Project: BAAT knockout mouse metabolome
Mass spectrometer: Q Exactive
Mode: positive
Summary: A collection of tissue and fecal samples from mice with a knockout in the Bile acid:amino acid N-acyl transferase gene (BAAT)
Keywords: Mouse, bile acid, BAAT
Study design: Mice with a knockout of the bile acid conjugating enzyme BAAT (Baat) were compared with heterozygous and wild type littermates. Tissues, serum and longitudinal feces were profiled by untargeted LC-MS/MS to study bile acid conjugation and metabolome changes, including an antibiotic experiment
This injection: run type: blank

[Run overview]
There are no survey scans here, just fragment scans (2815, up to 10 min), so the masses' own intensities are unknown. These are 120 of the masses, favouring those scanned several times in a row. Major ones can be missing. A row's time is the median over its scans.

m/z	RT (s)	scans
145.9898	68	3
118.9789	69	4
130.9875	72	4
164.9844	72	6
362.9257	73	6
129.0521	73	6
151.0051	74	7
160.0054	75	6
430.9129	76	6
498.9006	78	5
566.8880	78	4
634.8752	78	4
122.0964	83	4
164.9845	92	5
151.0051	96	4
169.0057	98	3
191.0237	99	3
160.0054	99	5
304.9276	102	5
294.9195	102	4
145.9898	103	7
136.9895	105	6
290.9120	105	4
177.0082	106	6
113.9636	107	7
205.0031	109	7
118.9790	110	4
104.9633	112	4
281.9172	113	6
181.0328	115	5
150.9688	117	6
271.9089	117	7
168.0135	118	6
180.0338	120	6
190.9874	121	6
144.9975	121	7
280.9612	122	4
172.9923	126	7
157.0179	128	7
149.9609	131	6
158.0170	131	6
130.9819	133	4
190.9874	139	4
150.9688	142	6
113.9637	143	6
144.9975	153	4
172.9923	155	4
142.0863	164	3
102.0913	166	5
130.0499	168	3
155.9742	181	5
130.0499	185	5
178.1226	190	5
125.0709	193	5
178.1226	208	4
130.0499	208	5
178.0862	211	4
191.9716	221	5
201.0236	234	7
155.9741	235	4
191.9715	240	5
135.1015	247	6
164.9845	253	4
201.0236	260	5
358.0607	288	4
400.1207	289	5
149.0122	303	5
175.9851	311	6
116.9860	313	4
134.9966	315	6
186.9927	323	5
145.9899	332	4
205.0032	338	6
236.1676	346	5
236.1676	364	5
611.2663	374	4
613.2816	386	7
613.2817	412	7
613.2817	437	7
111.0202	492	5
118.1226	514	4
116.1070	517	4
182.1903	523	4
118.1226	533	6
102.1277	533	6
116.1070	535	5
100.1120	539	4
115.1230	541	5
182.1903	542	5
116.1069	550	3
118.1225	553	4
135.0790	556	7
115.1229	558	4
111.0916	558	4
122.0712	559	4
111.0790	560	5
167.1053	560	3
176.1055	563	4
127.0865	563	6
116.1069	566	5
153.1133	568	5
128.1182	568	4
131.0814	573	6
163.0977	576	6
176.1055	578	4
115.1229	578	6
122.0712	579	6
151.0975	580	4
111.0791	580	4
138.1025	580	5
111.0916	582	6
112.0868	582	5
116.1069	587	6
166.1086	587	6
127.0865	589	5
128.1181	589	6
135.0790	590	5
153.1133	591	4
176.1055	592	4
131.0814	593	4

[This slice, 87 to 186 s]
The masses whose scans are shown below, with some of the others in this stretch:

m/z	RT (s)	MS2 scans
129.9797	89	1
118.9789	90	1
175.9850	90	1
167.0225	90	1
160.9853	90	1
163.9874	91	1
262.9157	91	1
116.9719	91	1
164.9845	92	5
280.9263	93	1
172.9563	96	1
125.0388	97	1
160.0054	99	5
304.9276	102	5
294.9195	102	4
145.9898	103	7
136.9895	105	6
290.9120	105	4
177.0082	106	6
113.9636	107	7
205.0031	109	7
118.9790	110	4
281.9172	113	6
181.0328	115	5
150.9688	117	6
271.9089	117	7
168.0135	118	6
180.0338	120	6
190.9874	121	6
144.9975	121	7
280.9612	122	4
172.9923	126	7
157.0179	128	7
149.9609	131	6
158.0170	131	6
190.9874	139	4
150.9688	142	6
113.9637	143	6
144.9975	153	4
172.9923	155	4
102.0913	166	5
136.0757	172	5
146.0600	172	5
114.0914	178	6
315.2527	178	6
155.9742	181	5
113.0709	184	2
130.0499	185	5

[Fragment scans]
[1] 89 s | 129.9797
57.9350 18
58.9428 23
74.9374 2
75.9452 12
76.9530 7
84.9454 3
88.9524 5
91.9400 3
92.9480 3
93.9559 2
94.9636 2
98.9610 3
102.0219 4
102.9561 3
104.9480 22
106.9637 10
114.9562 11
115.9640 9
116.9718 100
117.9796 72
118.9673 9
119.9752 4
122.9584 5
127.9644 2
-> Reads as inorganic or metal-containing ion.

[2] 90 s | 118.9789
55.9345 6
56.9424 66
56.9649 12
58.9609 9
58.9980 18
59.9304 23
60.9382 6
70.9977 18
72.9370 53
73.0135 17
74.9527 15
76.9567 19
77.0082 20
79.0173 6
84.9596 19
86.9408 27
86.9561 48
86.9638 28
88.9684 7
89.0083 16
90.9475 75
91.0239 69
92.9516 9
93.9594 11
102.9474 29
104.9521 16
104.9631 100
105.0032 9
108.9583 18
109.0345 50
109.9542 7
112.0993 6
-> Reads as inorganic or metal-containing ion.

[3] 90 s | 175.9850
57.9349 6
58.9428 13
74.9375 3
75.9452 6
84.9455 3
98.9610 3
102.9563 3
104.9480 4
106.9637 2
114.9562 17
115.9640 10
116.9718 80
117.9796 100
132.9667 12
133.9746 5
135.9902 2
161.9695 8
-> Reads as inorganic or metal-containing ion.

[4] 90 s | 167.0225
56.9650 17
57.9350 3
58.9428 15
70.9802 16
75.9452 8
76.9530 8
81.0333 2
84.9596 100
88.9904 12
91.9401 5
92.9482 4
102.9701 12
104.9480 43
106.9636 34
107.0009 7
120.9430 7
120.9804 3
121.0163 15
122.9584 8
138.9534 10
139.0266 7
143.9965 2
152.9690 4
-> Reads as inorganic or metal-containing ion.

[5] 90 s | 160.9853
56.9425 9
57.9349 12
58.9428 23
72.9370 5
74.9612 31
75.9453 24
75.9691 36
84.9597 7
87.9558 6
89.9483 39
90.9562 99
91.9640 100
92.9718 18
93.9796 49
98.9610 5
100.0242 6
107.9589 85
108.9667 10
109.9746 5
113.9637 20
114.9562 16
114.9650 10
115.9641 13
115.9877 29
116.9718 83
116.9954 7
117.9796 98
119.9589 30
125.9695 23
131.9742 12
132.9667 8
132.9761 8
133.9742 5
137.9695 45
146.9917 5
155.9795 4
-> Reads as inorganic or metal-containing ion.

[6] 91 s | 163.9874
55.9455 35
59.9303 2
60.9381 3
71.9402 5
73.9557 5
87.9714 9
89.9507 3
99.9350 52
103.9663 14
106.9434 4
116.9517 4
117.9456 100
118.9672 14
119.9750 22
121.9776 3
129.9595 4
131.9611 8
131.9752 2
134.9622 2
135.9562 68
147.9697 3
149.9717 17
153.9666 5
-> Reads as inorganic or metal-containing ion.

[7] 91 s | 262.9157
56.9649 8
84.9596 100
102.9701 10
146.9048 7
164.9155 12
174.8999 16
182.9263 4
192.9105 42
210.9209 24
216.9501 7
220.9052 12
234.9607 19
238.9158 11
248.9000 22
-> Reads as inorganic or metal-containing ion. This scan alone may not settle the call.

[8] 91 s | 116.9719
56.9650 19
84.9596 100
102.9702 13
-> Reads as inorganic or metal-containing ion.

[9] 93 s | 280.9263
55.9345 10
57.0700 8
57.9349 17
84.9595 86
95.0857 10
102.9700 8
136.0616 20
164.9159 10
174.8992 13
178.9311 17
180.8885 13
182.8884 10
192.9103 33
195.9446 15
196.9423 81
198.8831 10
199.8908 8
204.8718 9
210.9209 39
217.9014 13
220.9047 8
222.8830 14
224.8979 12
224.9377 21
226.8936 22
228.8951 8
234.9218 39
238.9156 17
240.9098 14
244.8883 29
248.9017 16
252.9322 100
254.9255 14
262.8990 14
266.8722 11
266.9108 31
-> Reads as inorganic or metal-containing ion.

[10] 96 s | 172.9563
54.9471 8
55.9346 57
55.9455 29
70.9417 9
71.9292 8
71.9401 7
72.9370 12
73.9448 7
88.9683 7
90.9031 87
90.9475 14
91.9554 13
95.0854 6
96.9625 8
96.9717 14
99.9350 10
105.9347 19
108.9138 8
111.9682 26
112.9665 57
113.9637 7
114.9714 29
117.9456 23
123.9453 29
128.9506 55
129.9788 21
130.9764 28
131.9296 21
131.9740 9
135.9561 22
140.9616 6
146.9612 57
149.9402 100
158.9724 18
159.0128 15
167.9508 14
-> Reads as inorganic or metal-containing ion.

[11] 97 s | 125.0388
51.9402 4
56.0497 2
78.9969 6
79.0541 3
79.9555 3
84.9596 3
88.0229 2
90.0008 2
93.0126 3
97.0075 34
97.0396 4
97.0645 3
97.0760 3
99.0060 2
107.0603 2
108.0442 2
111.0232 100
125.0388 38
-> Probably not a sample metabolite as such: aluminium adduct ion, AlC2H10O4+.

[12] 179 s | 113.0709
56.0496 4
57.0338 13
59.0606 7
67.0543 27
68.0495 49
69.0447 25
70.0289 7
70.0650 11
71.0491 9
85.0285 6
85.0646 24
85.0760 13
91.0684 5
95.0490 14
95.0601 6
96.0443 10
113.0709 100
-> The ion is C5H9N2O+.
Candidates for C5H8N2O [M+H]+, with the chance of each:
- 2,4-dimethyl-1,2-dihydroimidazol-5-one, CC1=NC(C)NC1=O, p=0.11
- something else, p=0.89
Fragment ions:
- 113.0709: C5H9N2O+ (precursor)
- 96.0443: C5H6NO+ loss of NH3
- 95.0601: C5H7N2+ loss of H2O
- 85.0760: C4H9N2+ loss of CO
- 71.0491: C4H7O+ loss of CH2N2
- 70.0650: C4H8N+ loss of HNCO
- 70.0289: C3H4NO+ loss of C2H5N
- 69.0447: C3H5N2+ loss of C2H4O
- 68.0495: C4H6N+ loss of CH3NO
- 59.0606: C2H7N2+ loss of C3H2O
- 57.0338: C3H5O+ loss of C2H4N2
- 56.0496: C3H6N+ loss of C2H3NO

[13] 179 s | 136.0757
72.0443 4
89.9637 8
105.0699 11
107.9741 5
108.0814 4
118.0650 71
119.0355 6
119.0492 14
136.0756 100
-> The ion is C8H10NO+.
Fragment ions:
- 136.0756: C8H10NO+ (precursor)
- 119.0492: C8H7O+ loss of NH3
- 118.0650: C8H8N+ loss of H2O
- 108.0814: C7H10N+ loss of CO
- 72.0443: C3H6NO+ loss of C5H4

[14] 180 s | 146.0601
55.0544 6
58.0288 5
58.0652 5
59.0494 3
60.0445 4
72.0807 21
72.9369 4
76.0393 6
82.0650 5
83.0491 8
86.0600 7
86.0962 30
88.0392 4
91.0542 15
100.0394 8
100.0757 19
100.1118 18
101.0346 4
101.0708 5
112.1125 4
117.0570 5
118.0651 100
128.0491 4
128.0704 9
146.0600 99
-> The ion is C9H8NO+. Class: Indoles and derivatives.
Fragment ions:
- 146.0600: C9H8NO+ (precursor)
- 118.0651: C8H8N+ loss of CO
- 91.0542: C7H7+ loss of C2HNO
- 58.0288: C2H4NO+ loss of C7H4

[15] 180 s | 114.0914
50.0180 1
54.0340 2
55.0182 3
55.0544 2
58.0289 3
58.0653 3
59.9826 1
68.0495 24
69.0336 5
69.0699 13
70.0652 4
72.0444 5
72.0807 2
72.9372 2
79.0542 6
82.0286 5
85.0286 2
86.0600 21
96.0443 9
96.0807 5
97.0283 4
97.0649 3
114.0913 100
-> The ion is C6H12NO+.
Fragment ions:
- 114.0913: C6H12NO+ (precursor)
- 97.0649: C6H9O+ loss of NH3
- 96.0807: C6H10N+ loss of H2O
- 86.0600: C4H8NO+ loss of C2H4
- 79.0542: C6H7+ loss of H2O + NH3
- 72.0807: C4H10N+ loss of C2H2O
- 72.0444: C3H6NO+ loss of C3H6
- 70.0652: C4H8N+ loss of C2H4O
- 69.0699: C5H9+ loss of CH3NO
- 69.0336: C4H5O+ loss of C2H7N
- 68.0495: C4H6N+ loss of C2H6O
- 58.0653: C3H8N+ loss of C3H4O
- 58.0289: C2H4NO+ loss of C4H8
- 55.0544: C4H7+ loss of C2H5NO
- 55.0182: C3H3O+ loss of C3H9N
- 54.0340: C3H4N+ loss of C3H8O

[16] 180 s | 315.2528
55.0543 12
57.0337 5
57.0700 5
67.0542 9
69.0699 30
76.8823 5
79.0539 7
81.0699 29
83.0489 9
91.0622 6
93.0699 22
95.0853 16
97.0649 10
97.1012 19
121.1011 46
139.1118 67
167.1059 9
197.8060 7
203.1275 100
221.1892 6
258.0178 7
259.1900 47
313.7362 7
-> Dibutyl sebacate, C18H34O4, [M+H]+, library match (level 2). SMILES C(CCCCC(=O)OCCCC)CCCC(=O)OCCCC Regioisomers cannot be ruled out by MS2.
Fragment ions:
- 259.1900: C14H27O4+ (*OC(=O)CCCCCCCCC(=O)OCCCC)
- 203.1275: C10H19O4+ loss of C8H16
- 167.1059: C10H15O2+
- 139.1118: C9H15O+ loss of C9H20O3
- 121.1011: C9H13+
- 97.1012: C7H13+
- 97.0649: C6H9O+
- 95.0853: C7H11+
- 93.0699: C7H9+
- 83.0489: C5H7O+
- 81.0699: C6H9+
- 79.0539: C6H7+
- 69.0699: C5H9+
- 67.0542: C5H7+
- 57.0700: C4H9+ (*CCCC)
- 57.0337: C3H5O+
- 55.0543: C4H7+

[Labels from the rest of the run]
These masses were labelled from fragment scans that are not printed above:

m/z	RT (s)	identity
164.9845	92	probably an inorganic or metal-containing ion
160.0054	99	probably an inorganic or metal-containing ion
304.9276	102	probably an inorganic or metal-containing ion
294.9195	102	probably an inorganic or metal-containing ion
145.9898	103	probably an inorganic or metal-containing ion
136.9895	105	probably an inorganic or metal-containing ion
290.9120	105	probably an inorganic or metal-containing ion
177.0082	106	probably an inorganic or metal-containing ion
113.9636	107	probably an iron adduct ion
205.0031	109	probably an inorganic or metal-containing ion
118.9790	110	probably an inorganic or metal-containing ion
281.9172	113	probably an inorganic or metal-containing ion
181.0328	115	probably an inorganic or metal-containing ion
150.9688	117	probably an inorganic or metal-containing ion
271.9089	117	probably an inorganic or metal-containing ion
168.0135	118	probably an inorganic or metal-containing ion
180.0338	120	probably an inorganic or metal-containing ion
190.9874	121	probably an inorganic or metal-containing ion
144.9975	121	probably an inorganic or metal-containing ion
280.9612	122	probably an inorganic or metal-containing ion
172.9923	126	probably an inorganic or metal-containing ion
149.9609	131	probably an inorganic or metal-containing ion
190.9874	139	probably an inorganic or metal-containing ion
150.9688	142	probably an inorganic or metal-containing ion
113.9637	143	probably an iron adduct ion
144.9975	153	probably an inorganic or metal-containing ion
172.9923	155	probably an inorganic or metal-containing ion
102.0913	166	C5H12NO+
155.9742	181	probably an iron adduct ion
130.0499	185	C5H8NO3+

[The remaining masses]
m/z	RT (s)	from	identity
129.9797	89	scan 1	probably an inorganic or metal-containing ion
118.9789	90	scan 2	probably an inorganic or metal-containing ion
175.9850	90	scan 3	probably an inorganic or metal-containing ion
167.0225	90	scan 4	probably an inorganic or metal-containing ion
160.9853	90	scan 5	probably an inorganic or metal-containing ion
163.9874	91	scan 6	probably an inorganic or metal-containing ion
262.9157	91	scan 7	probably an inorganic or metal-containing ion
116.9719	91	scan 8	probably an inorganic or metal-containing ion
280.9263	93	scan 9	probably an inorganic or metal-containing ion
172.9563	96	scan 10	probably an inorganic or metal-containing ion
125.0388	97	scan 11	probably an aluminium adduct ion
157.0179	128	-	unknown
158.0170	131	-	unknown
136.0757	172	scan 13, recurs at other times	C8H10NO+ (perhaps background, or a peak's tail)
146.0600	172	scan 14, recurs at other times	C9H8NO+ (perhaps background, or a peak's tail)
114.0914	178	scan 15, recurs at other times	C6H12NO+ (perhaps background, or a peak's tail)
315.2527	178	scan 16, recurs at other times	putatively Dibutyl sebacate, C18H34O4 [M+H]+, usually a lab contaminant (perhaps background, or a peak's tail)
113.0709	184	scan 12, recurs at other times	C5H9N2O+ (perhaps background, or a peak's tail)